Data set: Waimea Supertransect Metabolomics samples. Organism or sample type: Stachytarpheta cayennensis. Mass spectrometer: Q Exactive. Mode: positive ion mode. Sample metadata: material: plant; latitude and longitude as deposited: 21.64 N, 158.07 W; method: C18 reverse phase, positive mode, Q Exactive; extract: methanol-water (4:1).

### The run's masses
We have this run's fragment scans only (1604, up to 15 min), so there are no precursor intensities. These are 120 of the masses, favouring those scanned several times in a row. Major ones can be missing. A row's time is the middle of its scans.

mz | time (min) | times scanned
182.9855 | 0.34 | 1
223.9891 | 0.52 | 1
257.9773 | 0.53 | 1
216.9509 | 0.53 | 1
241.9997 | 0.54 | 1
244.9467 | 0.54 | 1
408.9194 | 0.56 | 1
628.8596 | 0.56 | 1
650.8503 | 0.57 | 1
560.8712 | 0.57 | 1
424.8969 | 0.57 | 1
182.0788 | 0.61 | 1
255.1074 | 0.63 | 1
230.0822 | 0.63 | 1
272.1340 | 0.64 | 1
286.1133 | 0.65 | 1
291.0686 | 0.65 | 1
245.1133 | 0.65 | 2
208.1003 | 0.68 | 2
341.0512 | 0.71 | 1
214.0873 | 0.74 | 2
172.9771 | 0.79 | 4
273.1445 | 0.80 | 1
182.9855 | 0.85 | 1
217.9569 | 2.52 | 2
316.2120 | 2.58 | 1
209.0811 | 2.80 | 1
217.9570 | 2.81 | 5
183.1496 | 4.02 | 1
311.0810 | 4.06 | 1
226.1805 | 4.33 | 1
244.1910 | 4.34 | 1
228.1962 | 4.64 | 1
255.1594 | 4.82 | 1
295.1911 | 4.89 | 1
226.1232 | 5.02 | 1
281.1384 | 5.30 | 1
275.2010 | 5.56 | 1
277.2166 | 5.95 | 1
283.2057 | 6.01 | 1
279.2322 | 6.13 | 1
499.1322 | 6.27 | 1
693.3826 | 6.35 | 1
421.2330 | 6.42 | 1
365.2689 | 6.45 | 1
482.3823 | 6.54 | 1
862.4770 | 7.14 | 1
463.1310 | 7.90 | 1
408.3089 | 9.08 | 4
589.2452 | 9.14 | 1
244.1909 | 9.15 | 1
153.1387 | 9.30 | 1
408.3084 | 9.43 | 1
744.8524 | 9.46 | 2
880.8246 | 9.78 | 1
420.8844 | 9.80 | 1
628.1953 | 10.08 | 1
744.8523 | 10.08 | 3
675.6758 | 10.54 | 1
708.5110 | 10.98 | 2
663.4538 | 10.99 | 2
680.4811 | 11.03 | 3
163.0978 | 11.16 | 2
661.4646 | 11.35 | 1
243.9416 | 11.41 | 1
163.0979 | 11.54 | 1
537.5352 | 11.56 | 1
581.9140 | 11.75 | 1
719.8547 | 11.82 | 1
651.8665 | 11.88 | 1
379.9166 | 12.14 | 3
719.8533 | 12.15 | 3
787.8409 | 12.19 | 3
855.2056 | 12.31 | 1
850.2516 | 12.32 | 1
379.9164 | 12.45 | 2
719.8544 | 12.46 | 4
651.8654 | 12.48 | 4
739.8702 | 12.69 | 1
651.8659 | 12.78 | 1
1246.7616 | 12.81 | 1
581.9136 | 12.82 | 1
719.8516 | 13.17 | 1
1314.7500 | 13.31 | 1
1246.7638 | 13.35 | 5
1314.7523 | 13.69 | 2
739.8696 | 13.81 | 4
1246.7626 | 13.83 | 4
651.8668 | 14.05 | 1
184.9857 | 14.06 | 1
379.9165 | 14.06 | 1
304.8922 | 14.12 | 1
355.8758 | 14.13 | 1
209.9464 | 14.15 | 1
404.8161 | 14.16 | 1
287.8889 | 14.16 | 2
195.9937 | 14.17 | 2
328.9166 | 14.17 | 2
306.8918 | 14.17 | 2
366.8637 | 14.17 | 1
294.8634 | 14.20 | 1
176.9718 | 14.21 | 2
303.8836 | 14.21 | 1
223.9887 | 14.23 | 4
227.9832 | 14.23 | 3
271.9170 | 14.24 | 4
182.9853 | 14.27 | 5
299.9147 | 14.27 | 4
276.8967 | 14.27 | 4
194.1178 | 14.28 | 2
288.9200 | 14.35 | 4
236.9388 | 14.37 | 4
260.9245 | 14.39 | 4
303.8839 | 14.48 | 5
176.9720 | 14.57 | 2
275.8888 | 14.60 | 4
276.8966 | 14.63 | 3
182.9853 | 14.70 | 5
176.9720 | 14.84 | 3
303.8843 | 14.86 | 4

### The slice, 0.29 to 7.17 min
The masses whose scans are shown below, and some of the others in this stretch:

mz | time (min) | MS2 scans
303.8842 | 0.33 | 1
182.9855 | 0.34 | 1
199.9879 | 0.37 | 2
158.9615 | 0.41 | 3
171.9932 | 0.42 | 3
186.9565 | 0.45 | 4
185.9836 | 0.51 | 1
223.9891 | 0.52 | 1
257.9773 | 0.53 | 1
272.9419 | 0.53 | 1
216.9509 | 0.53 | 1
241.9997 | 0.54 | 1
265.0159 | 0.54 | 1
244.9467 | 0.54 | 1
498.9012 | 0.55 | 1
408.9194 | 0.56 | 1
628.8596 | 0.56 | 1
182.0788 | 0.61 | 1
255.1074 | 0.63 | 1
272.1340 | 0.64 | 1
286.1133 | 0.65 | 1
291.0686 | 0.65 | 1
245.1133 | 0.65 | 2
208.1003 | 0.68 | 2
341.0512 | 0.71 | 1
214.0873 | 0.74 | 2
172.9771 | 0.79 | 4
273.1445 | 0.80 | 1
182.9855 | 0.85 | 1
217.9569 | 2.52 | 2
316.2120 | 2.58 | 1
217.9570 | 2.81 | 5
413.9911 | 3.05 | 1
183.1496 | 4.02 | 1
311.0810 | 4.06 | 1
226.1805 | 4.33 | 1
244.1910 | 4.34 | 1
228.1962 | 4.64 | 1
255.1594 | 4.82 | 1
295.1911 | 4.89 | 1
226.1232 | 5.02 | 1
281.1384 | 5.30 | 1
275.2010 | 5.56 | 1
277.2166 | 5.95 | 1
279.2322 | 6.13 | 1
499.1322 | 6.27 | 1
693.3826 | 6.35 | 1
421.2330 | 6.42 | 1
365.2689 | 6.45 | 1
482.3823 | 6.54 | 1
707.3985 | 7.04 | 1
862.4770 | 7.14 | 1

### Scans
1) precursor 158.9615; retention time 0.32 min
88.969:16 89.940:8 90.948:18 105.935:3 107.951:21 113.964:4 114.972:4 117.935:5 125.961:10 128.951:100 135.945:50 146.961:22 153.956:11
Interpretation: Reads as salt cluster ion. Confidence 0.80.

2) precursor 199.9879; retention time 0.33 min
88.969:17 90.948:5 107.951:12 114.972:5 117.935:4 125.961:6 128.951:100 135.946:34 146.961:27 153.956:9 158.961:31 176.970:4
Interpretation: Reads as inorganic or metal-containing ion. Confidence 0.80.

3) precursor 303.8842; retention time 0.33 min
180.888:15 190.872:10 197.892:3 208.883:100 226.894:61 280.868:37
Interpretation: Reads as inorganic or metal-containing ion. Confidence 0.80.

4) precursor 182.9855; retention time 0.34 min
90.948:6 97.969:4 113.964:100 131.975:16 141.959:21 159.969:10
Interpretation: Reads as inorganic or metal-containing ion. Confidence 0.80.

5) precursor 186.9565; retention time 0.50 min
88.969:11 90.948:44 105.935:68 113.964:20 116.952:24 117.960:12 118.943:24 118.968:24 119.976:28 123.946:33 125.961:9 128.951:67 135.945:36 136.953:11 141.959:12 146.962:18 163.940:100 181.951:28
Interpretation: Reads as inorganic or metal-containing ion. Confidence 0.80.

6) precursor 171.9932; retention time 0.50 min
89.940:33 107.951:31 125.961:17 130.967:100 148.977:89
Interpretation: Reads as inorganic or metal-containing ion. Confidence 0.80.

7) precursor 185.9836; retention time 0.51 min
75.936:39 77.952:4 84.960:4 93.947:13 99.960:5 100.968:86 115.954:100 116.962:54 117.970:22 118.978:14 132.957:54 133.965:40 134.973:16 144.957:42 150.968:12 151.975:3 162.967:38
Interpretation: Reads as inorganic or metal-containing ion. Confidence 0.80.

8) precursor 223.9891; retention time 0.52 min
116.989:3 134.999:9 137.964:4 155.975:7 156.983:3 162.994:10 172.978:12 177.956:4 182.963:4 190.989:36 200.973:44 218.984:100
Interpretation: Reads as inorganic or metal-containing ion. Confidence 0.80.

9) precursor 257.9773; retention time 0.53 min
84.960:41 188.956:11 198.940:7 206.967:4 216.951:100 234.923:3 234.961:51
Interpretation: Reads as inorganic or metal-containing ion. Confidence 0.80.

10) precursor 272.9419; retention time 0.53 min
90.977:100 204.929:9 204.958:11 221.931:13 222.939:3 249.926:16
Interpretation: Reads as inorganic or metal-containing ion. Confidence 0.80.

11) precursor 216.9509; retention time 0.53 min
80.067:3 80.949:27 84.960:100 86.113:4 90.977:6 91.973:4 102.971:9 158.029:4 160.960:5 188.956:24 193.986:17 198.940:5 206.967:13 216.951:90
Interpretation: Reads as inorganic or metal-containing ion. Confidence 0.80.

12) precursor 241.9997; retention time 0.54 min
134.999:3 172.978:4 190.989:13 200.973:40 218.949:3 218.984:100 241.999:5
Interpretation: Reads as inorganic or metal-containing ion. Confidence 0.80.

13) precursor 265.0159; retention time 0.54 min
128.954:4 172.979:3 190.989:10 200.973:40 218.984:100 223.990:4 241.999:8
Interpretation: Reads as metal adduct ion. Confidence 0.66.

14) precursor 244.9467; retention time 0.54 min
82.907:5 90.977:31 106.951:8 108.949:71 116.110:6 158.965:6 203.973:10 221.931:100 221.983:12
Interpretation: Reads as inorganic or metal-containing ion. Confidence 0.80.

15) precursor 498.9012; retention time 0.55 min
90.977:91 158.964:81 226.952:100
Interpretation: Reads as salt cluster ion. Confidence 0.96.

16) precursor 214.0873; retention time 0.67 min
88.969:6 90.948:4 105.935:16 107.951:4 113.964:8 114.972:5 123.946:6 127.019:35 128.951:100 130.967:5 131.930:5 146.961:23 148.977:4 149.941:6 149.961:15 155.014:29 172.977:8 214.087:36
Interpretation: Probably not a sample metabolite as such: iron adduct ion, FeC7H18N4+. Confidence 0.81.

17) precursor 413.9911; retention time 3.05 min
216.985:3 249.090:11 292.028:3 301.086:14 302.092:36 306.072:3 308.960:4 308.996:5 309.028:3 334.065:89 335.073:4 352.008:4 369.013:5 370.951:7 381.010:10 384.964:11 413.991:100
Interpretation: Ion formula probably C18H13BrN3O2S+. Confidence 0.76.
Annotated peaks:
  249.090 C15H11N3O+•
  301.086 C18H11N3O2+•
  302.092 C18H12N3O2+
  308.960 C13H10BrO2S+
  334.065 C18H12N3O2S+ (loss of HBr)
  352.008 C17H11BrN3O+ (loss of CH2OS)
  370.951 C16H8BrN2O2S+ (loss of C2H5N)
  381.010 C18H12BrN3O2+•
  384.964 C17H10BrN2O2S+ (loss of CH3N)
  413.991 C18H13BrN3O2S+ precursor
Candidates for C18H12BrN3O2S [M+H]+, with the chance of each:
  O=C1C=C2SC3CC2(C=C1Br)c1c(c(O)c2c4c1=NCCC=4C=N2)N3 29%
  O=C1C=C2SC3CC2(C=C1Br)C1C(=N3)C(=O)c2[nH]cc3c2C1=NCC3 12%
  O=C1CC2SC3CC2(C=C1Br)c1c(c(=O)c2ncc4cc[nH]c1c42)N3 8%
  O=C1C=C2SC3CC2(C=C1Br)c1c2c4c(c(O)c1=N3)N=CC=4CCN2 6%
  none of these 45%

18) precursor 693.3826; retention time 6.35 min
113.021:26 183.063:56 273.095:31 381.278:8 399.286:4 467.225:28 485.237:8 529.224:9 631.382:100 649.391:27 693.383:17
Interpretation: C35H58NaO12+; most likely C35H58O12 as [M+Na]+. No structure assigned. Confidence 0.71.
Annotated peaks:
  113.021 C3H6NaO3+
  183.063 C7H12NaO4+
  273.095 C10H18NaO7+
  467.225 C22H36NaO9+
  529.224 C23H38NaO12+
  631.382 C34H56NaO9+ (loss of CH2O3)
  649.391 C34H58NaO10+ (loss of CO2)
  693.383 C35H58NaO12+ precursor

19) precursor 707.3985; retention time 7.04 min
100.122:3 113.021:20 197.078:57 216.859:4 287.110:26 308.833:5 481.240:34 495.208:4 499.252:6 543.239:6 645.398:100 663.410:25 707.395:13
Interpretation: Ion formula probably C36H60NaO12+. Confidence 0.56.
Annotated peaks:
  113.021 C3H6NaO3+
  197.078 C8H14NaO4+
  287.110 C11H20NaO7+
  481.240 C23H38NaO9+
  645.398 C35H58NaO9+ (loss of CH2O3)
  663.410 C35H60NaO10+ (loss of CO2)
  707.395 C36H60NaO12+ precursor
Candidates for C36H60O12 [M+Na]+, with the chance of each:
  CCC1(C2OC(C3OC(O)(C(=O)O)C(C)CC3C)CC2C)CCC(C2(C)CCC3(CC(O)C(C)C(C(C)C(OC)C(C)C(=O)O)O3)O2)O1 29%
  none of these 71%

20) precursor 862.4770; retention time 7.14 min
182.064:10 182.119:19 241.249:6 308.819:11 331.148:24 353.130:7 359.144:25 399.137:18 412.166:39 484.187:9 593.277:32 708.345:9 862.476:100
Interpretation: [M+Na]+ of C45H69N5O8S; a weak lead is Apratoxin A, CCC(C)C1C(=O)N2CCCC2C(=O)OC(C(C)(C)C)CC(C)CC(O)C(C)C2=NC(C=C(C)C(=O)NC(Cc3ccc(OC)cc3)C(=O)N(C)C(C)C(=O)N1C)CS2 or something close to it. Confidence 0.50. Class: Peptidomimetics.
Annotated peaks:
  182.064 C9H12NOS+
  182.119 C10H16NO2+
  862.476 C45H69N5NaO8S+ precursor
Candidates for C45H69N5O8S [M+Na]+, with the chance of each:
  Apratoxin A, CCC(C)C1C(=O)N2CCCC2C(=O)OC(C(C)(C)C)CC(C)CC(O)C(C)C2=NC(C=C(C)C(=O)NC(Cc3ccc(OC)cc3)C(=O)N(C)C(C)C(=O)N1C)CS2 41%
  none of these 59%

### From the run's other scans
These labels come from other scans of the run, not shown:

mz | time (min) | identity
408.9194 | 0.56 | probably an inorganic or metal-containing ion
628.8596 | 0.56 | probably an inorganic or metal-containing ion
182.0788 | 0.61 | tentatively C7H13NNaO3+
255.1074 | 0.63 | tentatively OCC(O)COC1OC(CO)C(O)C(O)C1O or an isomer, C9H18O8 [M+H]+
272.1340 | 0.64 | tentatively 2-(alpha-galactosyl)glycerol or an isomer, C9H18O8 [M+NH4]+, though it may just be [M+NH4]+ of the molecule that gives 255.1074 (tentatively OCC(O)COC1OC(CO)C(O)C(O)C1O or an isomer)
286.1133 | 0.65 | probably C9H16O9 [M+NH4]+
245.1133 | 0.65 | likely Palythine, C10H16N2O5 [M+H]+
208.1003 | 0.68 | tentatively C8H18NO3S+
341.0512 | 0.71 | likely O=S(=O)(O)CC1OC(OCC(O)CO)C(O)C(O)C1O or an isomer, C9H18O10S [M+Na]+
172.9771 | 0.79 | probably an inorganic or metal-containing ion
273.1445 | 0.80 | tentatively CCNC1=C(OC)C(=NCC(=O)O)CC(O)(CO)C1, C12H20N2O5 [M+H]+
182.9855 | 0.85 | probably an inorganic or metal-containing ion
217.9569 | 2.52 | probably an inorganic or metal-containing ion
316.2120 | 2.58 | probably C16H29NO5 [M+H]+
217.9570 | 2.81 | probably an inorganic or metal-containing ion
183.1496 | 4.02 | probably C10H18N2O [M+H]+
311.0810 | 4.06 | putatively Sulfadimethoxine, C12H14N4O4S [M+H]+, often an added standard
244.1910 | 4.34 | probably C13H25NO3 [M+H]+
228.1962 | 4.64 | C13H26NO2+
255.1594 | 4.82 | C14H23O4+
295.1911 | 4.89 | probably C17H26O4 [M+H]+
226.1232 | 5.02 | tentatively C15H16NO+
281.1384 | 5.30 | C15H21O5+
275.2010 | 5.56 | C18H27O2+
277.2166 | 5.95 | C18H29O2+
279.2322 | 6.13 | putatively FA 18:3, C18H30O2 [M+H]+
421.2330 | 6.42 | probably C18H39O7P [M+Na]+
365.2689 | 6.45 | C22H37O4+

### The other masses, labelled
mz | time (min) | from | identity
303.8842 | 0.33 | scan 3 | probably an inorganic or metal-containing ion
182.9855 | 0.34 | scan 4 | probably an inorganic or metal-containing ion
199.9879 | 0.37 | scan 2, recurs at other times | probably an inorganic or metal-containing ion (perhaps background, or a peak's tail)
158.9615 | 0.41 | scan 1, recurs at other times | probably a salt cluster ion (perhaps background, or a peak's tail)
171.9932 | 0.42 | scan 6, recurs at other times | probably an inorganic or metal-containing ion (perhaps background, or a peak's tail)
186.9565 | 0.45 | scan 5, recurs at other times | probably an inorganic or metal-containing ion (perhaps background, or a peak's tail)
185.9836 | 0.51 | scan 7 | probably an inorganic or metal-containing ion
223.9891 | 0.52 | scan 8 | probably an inorganic or metal-containing ion
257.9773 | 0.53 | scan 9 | probably an inorganic or metal-containing ion
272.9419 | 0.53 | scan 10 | probably an inorganic or metal-containing ion
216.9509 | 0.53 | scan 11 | probably an inorganic or metal-containing ion
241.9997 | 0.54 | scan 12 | probably an inorganic or metal-containing ion
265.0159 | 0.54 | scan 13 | probably a metal adduct ion
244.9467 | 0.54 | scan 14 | probably an inorganic or metal-containing ion
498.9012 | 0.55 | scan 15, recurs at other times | probably a salt cluster ion (perhaps background, or a peak's tail)
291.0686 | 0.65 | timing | probably [M+Na]+ of the molecule that gives 286.1133 (C9H16O9)
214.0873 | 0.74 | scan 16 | probably an iron adduct ion
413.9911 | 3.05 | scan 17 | tentatively C18H13BrN3O2S+
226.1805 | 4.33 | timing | probably [M+H-H2O]+ of the molecule that gives 244.1910 (C13H25NO3)
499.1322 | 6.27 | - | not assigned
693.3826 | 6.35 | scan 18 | probably C35H58O12 [M+Na]+
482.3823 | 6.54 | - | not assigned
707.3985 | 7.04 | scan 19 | tentatively C36H60NaO12+
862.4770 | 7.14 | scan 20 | tentatively Apratoxin A or an isomer, C45H69N5O8S [M+Na]+

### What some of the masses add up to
- At 0.65 min, 2 masses probably come from one molecule, C9H16O9: 286.1133 [M+NH4]+ and 291.0686 [M+Na]+.
- At 4.34 min, 2 masses probably come from one molecule, C13H25NO3: 244.1910 [M+H]+ and 226.1805 [M+H-H2O]+.